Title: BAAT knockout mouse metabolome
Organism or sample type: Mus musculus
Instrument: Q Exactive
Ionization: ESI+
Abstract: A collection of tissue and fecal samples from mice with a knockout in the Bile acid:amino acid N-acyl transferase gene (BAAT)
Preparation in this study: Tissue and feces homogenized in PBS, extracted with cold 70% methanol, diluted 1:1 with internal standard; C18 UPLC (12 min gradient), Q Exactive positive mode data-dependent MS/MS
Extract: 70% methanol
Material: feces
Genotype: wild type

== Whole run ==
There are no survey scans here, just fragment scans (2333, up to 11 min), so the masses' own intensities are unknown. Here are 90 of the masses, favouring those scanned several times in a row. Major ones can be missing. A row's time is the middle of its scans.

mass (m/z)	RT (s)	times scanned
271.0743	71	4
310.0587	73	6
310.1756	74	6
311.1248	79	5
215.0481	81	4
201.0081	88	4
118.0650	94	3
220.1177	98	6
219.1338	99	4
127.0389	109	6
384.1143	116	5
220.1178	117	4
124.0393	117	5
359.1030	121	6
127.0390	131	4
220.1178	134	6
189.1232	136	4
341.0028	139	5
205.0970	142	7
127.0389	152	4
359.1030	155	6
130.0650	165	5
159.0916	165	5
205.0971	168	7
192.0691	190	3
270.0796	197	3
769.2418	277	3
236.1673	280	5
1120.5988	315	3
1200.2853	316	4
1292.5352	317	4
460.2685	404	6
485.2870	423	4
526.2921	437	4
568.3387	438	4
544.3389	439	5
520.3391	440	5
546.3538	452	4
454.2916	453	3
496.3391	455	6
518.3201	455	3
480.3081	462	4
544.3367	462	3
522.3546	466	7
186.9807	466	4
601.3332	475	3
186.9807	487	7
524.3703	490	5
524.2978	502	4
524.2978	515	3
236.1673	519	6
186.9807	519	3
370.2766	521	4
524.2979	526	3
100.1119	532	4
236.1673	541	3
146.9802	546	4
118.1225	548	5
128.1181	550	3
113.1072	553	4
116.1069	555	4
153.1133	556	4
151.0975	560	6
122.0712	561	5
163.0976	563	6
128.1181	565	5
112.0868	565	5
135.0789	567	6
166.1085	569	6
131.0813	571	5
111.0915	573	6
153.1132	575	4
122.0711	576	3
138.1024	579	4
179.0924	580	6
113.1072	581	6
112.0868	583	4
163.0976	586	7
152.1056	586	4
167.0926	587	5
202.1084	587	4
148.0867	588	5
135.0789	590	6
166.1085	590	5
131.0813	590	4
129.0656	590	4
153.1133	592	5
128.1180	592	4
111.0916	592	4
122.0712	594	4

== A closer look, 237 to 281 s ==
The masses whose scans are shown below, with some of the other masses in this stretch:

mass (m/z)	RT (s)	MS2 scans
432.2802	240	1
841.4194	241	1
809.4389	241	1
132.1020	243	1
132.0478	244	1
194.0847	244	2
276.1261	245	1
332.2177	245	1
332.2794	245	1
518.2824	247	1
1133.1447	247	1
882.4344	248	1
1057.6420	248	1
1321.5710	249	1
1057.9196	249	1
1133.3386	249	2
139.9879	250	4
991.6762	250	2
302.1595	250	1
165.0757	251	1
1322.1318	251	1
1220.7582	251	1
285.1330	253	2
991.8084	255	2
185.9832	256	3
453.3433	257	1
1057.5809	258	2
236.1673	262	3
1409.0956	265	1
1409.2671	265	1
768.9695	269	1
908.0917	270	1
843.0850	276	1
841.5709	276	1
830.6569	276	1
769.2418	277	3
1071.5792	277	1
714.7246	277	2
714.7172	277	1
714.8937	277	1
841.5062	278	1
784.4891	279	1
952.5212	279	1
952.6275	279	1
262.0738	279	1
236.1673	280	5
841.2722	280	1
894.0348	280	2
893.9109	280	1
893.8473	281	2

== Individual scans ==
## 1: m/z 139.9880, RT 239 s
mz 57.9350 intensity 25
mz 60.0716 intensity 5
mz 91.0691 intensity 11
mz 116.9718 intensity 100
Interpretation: Likely inorganic or metal-containing ion.

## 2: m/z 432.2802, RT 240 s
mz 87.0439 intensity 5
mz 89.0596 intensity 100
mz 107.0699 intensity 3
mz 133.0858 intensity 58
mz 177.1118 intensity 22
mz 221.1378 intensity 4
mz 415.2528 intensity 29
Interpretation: [M+NH4]+ of C18H38O10, probably Nonaethylene glycol, OCCOCCOCCOCCOCCOCCOCCOCCOCCO. Class: Organooxygen compounds.
Chance of each structure for C18H38O10 [M+NH4]+:
  Nonaethylene glycol, OCCOCCOCCOCCOCCOCCOCCOCCOCCO (88%)
  something else (12%)
Peaks:
  m/z 87.0439 C4H7O2+
  m/z 89.0596 C4H9O2+ (piece *CCOCCO)
  m/z 133.0858 C6H13O3+ (piece *CCOCCOCCO)
  m/z 177.1118 C8H17O4+ (piece *CCOCCOCCOCCO)
  m/z 221.1378 C10H21O5+ (piece *CCOCCOCCOCCOCCO)
  m/z 415.2528 C18H39O10+ (loss of NH3)

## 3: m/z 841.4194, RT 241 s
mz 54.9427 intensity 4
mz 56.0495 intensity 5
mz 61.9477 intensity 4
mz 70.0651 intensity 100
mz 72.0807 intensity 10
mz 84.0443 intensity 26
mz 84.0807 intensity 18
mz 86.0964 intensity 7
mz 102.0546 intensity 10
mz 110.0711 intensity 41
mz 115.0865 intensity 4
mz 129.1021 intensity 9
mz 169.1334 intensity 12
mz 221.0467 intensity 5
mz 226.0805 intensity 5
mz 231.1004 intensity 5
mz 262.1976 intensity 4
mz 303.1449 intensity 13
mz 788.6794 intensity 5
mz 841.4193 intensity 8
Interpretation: Low-mass fragments fit 169.1334 C9H17N2O+, 129.1021 C6H13N2O+, 110.0711 C5H8N3+, 102.0546 C4H8NO2+, 86.0964 C5H12N+, 84.0807 C5H10N+, 84.0443 C4H6NO+, 72.0807 C4H10N+, 70.0651 C4H8N+, 56.0495 C3H6N+. Often a marker: 110.0711 (histidine immonium), 84.0807 (lysine or pipecolate immonium), 84.0443 (glutamate or glutamine fragment); isomers are possible.

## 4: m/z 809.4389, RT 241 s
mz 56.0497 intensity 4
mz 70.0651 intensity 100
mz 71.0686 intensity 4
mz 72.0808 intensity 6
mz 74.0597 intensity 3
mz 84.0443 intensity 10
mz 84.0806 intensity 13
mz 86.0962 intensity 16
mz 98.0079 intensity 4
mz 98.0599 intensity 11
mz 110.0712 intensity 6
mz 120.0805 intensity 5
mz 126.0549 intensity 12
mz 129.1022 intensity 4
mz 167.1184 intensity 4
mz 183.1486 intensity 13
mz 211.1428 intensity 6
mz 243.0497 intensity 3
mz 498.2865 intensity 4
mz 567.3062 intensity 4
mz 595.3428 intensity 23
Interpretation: Low-mass fragments fit 126.0549 C6H8NO2+, 120.0805 C8H10N+, 110.0712 C5H8N3+, 98.0599 C5H8NO+, 86.0962 C5H12N+, 84.0806 C5H10N+, 84.0443 C4H6NO+, 72.0808 C4H10N+, 70.0651 C4H8N+. Often a marker: 86.0962 (leucine or isoleucine immonium), 70.0651 (proline immonium); isomers are possible.

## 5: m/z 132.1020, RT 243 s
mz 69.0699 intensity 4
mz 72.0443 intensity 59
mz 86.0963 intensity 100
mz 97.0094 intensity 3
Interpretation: Tentatively Leucine, CC(C)CC(N)C(=O)O or a related isomer (C6H13NO2, [M+H]+). Class: Carboxylic acids and derivatives.
Peaks:
  m/z 72.0443 C3H6NO+ (loss of C3H8O)
  m/z 86.0963 C5H12N+ (loss of CH2O2)

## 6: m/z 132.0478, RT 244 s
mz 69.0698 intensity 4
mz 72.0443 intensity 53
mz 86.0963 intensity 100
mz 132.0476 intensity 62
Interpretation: Low-mass fragments fit 72.0443 C3H6NO+.

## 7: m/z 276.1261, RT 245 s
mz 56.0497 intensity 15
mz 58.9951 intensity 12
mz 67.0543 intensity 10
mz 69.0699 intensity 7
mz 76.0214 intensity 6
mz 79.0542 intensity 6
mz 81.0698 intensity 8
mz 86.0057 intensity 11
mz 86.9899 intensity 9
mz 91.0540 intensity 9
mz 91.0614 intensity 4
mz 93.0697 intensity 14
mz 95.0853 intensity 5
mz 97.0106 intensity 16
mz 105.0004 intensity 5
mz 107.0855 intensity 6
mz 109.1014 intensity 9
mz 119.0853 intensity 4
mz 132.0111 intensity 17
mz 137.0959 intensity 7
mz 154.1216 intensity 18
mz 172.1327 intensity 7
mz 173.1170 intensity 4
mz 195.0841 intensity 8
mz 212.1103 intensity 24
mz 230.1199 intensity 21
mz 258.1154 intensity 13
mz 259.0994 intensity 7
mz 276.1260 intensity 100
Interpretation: Tentatively 2-(7-carboxyheptyl)-1,3-thiazolidine-4-carboxylic acid, O=C(O)CCCCCCCC1NC(C(=O)O)CS1 (C12H21NO4S, [M+H]+). Class: Carboxylic acids and derivatives.
Chance of each structure for C12H21NO4S [M+H]+:
  2-(7-carboxyheptyl)-1,3-thiazolidine-4-carboxylic acid, O=C(O)CCCCCCCC1NC(C(=O)O)CS1 (67%)
  something else (33%)
Peaks:
  m/z 56.0497 C3H6N+
  m/z 58.9951 C2H3S+
  m/z 67.0543 C5H7+
  m/z 69.0699 C5H9+
  m/z 76.0214 C2H6NS+
  m/z 79.0542 C6H7+
  m/z 81.0698 C6H9+
  m/z 86.0057 C3H4NS+
  m/z 86.9899 C3H3OS+
  m/z 91.0540 C7H7+
  m/z 93.0697 C7H9+
  m/z 95.0853 C7H11+
  m/z 97.0106 C5H5S+
  m/z 105.0004 C3H5O2S+
  m/z 107.0855 C8H11+
  m/z 109.1014 C8H13+
  m/z 119.0853 C9H11+
  m/z 132.0111 C4H6NO2S+
  m/z 137.0959 C9H13O+
  m/z 154.1216 C9H16NO+
  m/z 172.1327 C9H18NO2+
  m/z 173.1170 C9H17O3+
  m/z 195.0841 C11H15OS+
  m/z 212.1103 C11H18NOS+ (loss of CH2O2 + H2O)
  m/z 230.1199 C11H20NO2S+ (loss of CH2O2)
  m/z 258.1154 C12H20NO3S+ (loss of H2O)
  m/z 259.0994 C12H19O4S+ (loss of NH3)
  m/z 276.1260 C12H22NO4S+ (precursor)

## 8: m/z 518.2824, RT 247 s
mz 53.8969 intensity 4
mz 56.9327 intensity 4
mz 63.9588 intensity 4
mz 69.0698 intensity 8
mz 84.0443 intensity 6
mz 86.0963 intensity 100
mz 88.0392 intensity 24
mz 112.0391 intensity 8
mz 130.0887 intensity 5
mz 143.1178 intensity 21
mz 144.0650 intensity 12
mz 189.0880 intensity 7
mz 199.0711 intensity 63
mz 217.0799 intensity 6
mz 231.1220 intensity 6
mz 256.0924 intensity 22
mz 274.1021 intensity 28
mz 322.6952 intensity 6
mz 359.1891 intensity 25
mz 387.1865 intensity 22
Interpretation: C22H40N5O9+; most likely C22H39N5O9 as [M+H]+. No structure assigned.
Peaks:
  m/z 69.0698 C5H9+
  m/z 84.0443 C4H6NO+
  m/z 86.0963 C5H12N+
  m/z 88.0392 C3H6NO2+
  m/z 112.0391 C5H6NO2+
  m/z 143.1178 C7H15N2O+
  m/z 144.0650 C6H10NO3+
  m/z 199.0711 C8H11N2O4+
  m/z 231.1220 C11H19O5+
  m/z 256.0924 C10H14N3O5+
  m/z 274.1021 C10H16N3O6+
  m/z 387.1865 C16H27N4O7+

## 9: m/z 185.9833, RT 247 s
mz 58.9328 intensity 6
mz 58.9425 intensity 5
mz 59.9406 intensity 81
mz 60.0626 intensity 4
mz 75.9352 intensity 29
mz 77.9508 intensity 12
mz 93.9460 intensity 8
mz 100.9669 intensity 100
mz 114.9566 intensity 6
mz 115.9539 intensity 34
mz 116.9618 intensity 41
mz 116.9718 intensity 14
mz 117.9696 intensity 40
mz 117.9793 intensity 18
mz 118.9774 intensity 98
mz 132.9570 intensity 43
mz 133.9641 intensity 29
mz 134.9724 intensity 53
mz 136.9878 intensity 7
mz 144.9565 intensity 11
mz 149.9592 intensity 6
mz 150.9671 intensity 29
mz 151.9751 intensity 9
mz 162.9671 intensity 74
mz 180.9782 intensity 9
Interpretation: Likely inorganic or metal-containing ion.

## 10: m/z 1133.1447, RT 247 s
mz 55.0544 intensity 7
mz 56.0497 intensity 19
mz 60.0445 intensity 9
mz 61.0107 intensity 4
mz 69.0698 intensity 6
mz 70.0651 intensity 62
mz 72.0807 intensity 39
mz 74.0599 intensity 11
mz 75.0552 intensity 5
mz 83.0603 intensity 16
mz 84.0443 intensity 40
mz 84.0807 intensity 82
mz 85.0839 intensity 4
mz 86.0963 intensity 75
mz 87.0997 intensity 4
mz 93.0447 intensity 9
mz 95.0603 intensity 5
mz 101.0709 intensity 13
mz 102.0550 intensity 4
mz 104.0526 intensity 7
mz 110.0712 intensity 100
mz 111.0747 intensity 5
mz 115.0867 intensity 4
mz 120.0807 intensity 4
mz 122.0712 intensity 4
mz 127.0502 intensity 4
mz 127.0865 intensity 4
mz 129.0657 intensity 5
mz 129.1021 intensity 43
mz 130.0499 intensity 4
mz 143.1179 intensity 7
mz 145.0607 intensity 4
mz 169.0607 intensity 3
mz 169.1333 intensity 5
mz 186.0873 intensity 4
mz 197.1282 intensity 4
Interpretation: Low-mass fragments fit 143.1179 C7H15N2O+, 129.1021 C6H13N2O+, 129.0657 C5H9N2O2+, 110.0712 C5H8N3+, 101.0709 C4H9N2O+, 93.0447 C5H5N2+, 86.0963 C5H12N+, 84.0807 C5H10N+, 84.0443 C4H6NO+, 83.0603 C4H7N2+, 74.0599 C3H8NO+, 72.0807 C4H10N+, 70.0651 C4H8N+, 69.0698 C5H9+, 60.0445 C2H6NO+, 56.0497 C3H6N+, 55.0544 C4H7+. Often a marker: 110.0712 (histidine immonium), 86.0963 (leucine or isoleucine immonium), 84.0807 (lysine or pipecolate immonium); isomers are possible.

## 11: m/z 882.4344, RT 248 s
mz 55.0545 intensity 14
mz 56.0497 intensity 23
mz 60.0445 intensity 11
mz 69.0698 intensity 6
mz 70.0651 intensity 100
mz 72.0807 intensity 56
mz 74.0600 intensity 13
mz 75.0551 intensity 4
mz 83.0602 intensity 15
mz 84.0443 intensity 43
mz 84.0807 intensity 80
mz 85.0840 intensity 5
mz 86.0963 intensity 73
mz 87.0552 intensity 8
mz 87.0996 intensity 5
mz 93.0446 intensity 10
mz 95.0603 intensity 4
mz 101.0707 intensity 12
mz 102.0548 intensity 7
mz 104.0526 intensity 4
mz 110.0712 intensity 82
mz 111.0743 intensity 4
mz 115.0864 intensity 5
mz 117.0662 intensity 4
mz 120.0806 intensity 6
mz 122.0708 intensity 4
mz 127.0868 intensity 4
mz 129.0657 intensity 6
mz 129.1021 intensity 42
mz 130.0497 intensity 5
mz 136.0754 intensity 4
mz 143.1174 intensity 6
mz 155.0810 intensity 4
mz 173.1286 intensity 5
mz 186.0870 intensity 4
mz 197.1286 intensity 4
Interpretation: Ion formula probably C42H60N9O12+. Another ion of the same compound would help confirm this.
Peaks:
  m/z 55.0545 C4H7+
  m/z 56.0497 C3H6N+
  m/z 60.0445 C2H6NO+
  m/z 69.0698 C5H9+
  m/z 70.0651 C4H8N+
  m/z 72.0807 C4H10N+
  m/z 74.0600 C3H8NO+
  m/z 75.0551 C2H7N2O+
  m/z 83.0602 C4H7N2+
  m/z 84.0443 C4H6NO+
  m/z 84.0807 C5H10N+
  m/z 86.0963 C5H12N+
  m/z 87.0552 C3H7N2O+
  m/z 93.0446 C5H5N2+
  m/z 101.0707 C4H9N2O+
  m/z 102.0548 C4H8NO2+
  m/z 110.0712 C5H8N3+
  m/z 115.0864 C5H11N2O+
  m/z 120.0806 C8H10N+
  m/z 127.0868 C6H11N2O+
  m/z 129.0657 C5H9N2O2+
  m/z 129.1021 C6H13N2O+
  m/z 130.0497 C5H8NO3+
  m/z 143.1174 C7H15N2O+
  m/z 173.1286 C8H17N2O2+

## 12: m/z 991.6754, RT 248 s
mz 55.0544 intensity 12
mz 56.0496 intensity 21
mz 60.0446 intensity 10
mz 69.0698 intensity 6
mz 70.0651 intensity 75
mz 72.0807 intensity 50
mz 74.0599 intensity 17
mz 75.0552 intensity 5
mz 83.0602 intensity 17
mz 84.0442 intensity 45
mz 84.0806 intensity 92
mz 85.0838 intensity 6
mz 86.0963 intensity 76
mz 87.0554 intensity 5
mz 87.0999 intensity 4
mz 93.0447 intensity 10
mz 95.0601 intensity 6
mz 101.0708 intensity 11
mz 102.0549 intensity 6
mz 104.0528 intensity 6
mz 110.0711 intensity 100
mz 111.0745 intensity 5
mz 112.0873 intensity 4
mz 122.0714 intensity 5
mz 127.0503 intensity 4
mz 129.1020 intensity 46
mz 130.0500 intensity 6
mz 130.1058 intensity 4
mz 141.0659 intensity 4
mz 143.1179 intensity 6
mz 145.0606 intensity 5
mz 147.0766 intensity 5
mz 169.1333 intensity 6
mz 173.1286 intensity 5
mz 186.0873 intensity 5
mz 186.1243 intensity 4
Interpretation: Ion formula probably C48H101N2O14P2+. This spectrum alone may not be enough to confirm it.
Peaks:
  m/z 55.0544 C4H7+
  m/z 56.0496 C3H6N+
  m/z 60.0446 C2H6NO+
  m/z 69.0698 C5H9+
  m/z 70.0651 C4H8N+
  m/z 72.0807 C4H10N+
  m/z 74.0599 C3H8NO+
  m/z 75.0552 C2H7N2O+
  m/z 83.0602 C4H7N2+
  m/z 84.0442 C4H6NO+
  m/z 84.0806 C5H10N+
  m/z 86.0963 C5H12N+
  m/z 87.0554 C3H7N2O+
  m/z 93.0447 C5H5N2+
  m/z 95.0601 C5H7N2+
  m/z 101.0708 C4H9N2O+
  m/z 102.0549 C4H8NO2+
  m/z 127.0503 C5H7N2O2+
  m/z 129.1020 C6H13N2O+
  m/z 130.0500 C5H8NO3+
  m/z 141.0659 C6H9N2O2+
  m/z 143.1179 C7H15N2O+
  m/z 145.0606 C5H9N2O3+
  m/z 147.0766 C5H11N2O3+
  m/z 169.1333 C9H17N2O+
  m/z 173.1286 C8H17N2O2+

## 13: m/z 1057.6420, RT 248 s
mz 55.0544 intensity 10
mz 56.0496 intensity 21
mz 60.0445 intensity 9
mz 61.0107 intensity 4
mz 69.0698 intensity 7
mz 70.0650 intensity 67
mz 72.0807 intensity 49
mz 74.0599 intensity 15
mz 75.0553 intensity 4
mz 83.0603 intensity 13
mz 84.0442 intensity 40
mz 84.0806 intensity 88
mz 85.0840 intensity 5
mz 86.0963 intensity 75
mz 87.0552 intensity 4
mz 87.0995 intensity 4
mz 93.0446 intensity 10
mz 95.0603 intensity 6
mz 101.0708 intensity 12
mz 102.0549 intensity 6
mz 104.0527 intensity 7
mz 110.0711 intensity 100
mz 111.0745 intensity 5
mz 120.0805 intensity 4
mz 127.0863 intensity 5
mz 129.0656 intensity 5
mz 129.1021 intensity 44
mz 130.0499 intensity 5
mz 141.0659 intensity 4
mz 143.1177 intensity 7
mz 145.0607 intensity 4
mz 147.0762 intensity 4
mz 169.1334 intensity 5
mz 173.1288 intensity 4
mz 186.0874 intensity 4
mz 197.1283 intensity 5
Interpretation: Low-mass fragments fit 143.1177 C7H15N2O+, 130.0499 C5H8NO3+, 129.1021 C6H13N2O+, 129.0656 C5H9N2O2+, 110.0711 C5H8N3+, 102.0549 C4H8NO2+, 101.0708 C4H9N2O+, 95.0603 C5H7N2+, 93.0446 C5H5N2+, 86.0963 C5H12N+, 84.0806 C5H10N+, 84.0442 C4H6NO+, 83.0603 C4H7N2+, 74.0599 C3H8NO+, 72.0807 C4H10N+, 70.0650 C4H8N+, 69.0698 C5H9+, 60.0445 C2H6NO+, 56.0496 C3H6N+, 55.0544 C4H7+. Often a marker: 110.0711 (histidine immonium), 86.0963 (leucine or isoleucine immonium), 84.0806 (lysine or pipecolate immonium); isomers are possible.

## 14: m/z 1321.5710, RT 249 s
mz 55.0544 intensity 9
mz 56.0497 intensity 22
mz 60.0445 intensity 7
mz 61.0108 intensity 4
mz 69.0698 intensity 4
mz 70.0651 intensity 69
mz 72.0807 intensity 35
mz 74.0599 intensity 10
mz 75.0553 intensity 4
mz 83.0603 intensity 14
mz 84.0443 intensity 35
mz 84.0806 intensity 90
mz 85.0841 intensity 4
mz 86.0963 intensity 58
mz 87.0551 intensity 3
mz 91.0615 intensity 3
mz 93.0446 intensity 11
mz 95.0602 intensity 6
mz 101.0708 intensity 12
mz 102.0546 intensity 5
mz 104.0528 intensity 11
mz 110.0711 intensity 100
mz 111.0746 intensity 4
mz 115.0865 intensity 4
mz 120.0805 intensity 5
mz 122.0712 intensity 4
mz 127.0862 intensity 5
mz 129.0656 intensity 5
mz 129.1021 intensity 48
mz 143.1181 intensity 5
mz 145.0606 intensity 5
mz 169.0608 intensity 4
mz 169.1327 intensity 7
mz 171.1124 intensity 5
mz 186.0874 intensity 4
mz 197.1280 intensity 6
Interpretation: Low-mass fragments fit 145.0606 C5H9N2O3+, 129.1021 C6H13N2O+, 110.0711 C5H8N3+, 102.0546 C4H8NO2+, 101.0708 C4H9N2O+, 95.0602 C5H7N2+, 93.0446 C5H5N2+, 86.0963 C5H12N+, 84.0806 C5H10N+, 84.0443 C4H6NO+, 83.0603 C4H7N2+, 74.0599 C3H8NO+, 72.0807 C4H10N+, 70.0651 C4H8N+, 60.0445 C2H6NO+, 56.0497 C3H6N+, 55.0544 C4H7+. Often a marker: 110.0711 (histidine immonium), 86.0963 (leucine or isoleucine immonium), 84.0806 (lysine or pipecolate immonium); isomers are possible.

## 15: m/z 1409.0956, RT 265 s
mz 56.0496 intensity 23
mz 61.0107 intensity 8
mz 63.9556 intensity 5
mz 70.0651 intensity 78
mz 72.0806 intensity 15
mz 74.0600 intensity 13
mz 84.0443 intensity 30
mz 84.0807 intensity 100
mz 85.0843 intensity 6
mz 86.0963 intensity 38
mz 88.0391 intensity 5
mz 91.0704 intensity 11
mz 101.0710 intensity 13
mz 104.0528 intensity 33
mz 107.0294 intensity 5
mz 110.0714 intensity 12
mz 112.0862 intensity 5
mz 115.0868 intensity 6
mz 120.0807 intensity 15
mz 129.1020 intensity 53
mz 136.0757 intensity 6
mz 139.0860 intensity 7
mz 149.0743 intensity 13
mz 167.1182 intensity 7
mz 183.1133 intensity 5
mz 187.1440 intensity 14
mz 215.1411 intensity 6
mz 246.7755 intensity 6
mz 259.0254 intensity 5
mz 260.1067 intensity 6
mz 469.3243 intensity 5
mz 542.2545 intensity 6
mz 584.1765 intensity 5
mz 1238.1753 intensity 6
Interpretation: Low-mass fragments fit 167.1182 C9H15N2O+, 136.0757 C8H10NO+, 129.1020 C6H13N2O+, 120.0807 C8H10N+, 115.0868 C5H11N2O+, 112.0862 C5H10N3+, 110.0714 C5H8N3+, 101.0710 C4H9N2O+, 88.0391 C3H6NO2+, 86.0963 C5H12N+, 84.0807 C5H10N+, 84.0443 C4H6NO+, 74.0600 C3H8NO+, 72.0806 C4H10N+, 70.0651 C4H8N+, 56.0496 C3H6N+. Often a marker: 86.0963 (leucine or isoleucine immonium), 84.0807 (lysine or pipecolate immonium), 84.0443 (glutamate or glutamine fragment); isomers are possible.

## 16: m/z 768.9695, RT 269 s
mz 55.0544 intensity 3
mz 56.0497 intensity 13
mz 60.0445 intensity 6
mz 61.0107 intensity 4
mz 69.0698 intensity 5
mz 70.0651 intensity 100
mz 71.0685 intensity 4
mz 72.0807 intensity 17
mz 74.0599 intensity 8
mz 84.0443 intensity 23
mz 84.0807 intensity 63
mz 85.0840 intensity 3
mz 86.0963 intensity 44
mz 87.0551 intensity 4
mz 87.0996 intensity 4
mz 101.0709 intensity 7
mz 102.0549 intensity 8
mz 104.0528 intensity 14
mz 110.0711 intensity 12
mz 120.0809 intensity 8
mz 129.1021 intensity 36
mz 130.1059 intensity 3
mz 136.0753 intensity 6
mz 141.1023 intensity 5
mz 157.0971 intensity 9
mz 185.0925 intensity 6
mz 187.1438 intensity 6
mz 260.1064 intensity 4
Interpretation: Low-mass fragments fit 157.0971 C7H13N2O2+, 136.0753 C8H10NO+, 129.1021 C6H13N2O+, 120.0809 C8H10N+, 110.0711 C5H8N3+, 102.0549 C4H8NO2+, 101.0709 C4H9N2O+, 86.0963 C5H12N+, 84.0807 C5H10N+, 84.0443 C4H6NO+, 74.0599 C3H8NO+, 72.0807 C4H10N+, 70.0651 C4H8N+, 60.0445 C2H6NO+, 56.0497 C3H6N+. Often a marker: 86.0963 (leucine or isoleucine immonium), 84.0807 (lysine or pipecolate immonium), 84.0443 (glutamate or glutamine fragment); isomers are possible.

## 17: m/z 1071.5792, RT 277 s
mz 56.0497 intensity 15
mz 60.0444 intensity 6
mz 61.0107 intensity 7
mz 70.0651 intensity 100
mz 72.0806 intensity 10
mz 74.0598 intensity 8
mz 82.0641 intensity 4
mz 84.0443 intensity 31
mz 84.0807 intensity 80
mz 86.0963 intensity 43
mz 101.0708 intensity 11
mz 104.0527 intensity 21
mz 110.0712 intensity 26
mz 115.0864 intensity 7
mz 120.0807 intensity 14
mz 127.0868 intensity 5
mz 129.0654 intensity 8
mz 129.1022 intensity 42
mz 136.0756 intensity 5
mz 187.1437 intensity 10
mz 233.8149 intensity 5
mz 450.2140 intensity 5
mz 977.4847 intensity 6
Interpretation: Low-mass fragments fit 136.0756 C8H10NO+, 129.1022 C6H13N2O+, 129.0654 C5H9N2O2+, 120.0807 C8H10N+, 115.0864 C5H11N2O+, 110.0712 C5H8N3+, 101.0708 C4H9N2O+, 86.0963 C5H12N+, 84.0807 C5H10N+, 84.0443 C4H6NO+, 74.0598 C3H8NO+, 72.0806 C4H10N+, 70.0651 C4H8N+, 60.0444 C2H6NO+, 56.0497 C3H6N+. Often a marker: 110.0712 (histidine immonium), 86.0963 (leucine or isoleucine immonium), 84.0807 (lysine or pipecolate immonium); isomers are possible.

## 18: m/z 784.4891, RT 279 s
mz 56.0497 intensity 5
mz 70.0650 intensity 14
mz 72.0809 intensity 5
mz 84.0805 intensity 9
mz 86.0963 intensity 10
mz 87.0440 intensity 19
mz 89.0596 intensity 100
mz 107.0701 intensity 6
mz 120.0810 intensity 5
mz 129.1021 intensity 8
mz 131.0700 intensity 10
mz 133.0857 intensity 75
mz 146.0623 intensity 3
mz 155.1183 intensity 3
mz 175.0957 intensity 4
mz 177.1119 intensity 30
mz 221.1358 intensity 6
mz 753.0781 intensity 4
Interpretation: [M+NH4]+ of C34H70O18, probably HO-PEG17-OH, OCCOCCOCCOCCOCCOCCOCCOCCOCCOCCOCCOCCOCCOCCOCCOCCOCCO. Class: Organooxygen compounds.
Chance of each structure for C34H70O18 [M+NH4]+:
  HO-PEG17-OH, OCCOCCOCCOCCOCCOCCOCCOCCOCCOCCOCCOCCOCCOCCOCCOCCOCCO (85%)
  something else (15%)
Peaks:
  m/z 87.0440 C4H7O2+
  m/z 89.0596 C4H9O2+ (piece *CCOCCO)
  m/z 107.0701 C4H11O3+ (piece *OCCOCCO)
  m/z 131.0700 C6H11O3+
  m/z 133.0857 C6H13O3+ (piece *CCOCCOCCO)
  m/z 175.0957 C8H15O4+
  m/z 177.1119 C8H17O4+ (piece *CCOCCOCCOCCO)

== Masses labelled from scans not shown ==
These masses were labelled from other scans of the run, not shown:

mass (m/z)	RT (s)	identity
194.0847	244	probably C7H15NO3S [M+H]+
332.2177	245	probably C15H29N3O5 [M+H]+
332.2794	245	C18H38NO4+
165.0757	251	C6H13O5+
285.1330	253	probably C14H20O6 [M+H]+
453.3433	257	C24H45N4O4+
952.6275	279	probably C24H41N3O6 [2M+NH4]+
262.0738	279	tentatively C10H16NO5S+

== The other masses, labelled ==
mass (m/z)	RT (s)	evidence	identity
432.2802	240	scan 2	likely Nonaethylene glycol, C18H38O10 [M+NH4]+, usually a lab contaminant
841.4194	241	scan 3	unknown
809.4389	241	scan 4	unknown
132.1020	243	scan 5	tentatively Leucine or an isomer, C6H13NO2 [M+H]+
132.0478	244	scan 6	unknown
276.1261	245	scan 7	tentatively 2-(7-carboxyheptyl)-1,3-thiazolidine-4-carboxylic acid, C12H21NO4S [M+H]+
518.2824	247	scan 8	probably C22H39N5O9 [M+H]+
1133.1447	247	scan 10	unknown
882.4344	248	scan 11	tentatively C42H60N9O12+
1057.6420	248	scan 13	unknown
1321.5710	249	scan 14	unknown
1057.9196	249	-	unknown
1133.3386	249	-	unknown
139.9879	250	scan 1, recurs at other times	probably an inorganic or metal-containing ion (perhaps background, or a peak's tail)
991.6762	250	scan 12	tentatively C48H101N2O14P2+
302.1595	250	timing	probably [M+NH4]+ of the molecule that gives 285.1330 (C14H20O6)
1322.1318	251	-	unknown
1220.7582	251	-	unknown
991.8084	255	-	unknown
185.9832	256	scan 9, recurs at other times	probably an inorganic or metal-containing ion (perhaps background, or a peak's tail)
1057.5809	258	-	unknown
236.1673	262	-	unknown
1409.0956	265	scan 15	unknown
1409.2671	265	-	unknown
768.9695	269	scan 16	unknown
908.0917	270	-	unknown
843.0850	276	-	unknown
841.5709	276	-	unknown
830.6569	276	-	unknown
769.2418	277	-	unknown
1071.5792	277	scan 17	unknown
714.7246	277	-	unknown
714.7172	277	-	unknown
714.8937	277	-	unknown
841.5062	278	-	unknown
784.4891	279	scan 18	likely HO-PEG17-OH, C34H70O18 [M+NH4]+, usually a lab contaminant
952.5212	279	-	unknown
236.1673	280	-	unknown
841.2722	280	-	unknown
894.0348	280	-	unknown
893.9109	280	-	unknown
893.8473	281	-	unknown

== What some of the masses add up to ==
- At 253 s, 2 masses probably come from one molecule, C14H20O6: 285.1330 [M+H]+ and 302.1595 [M+NH4]+.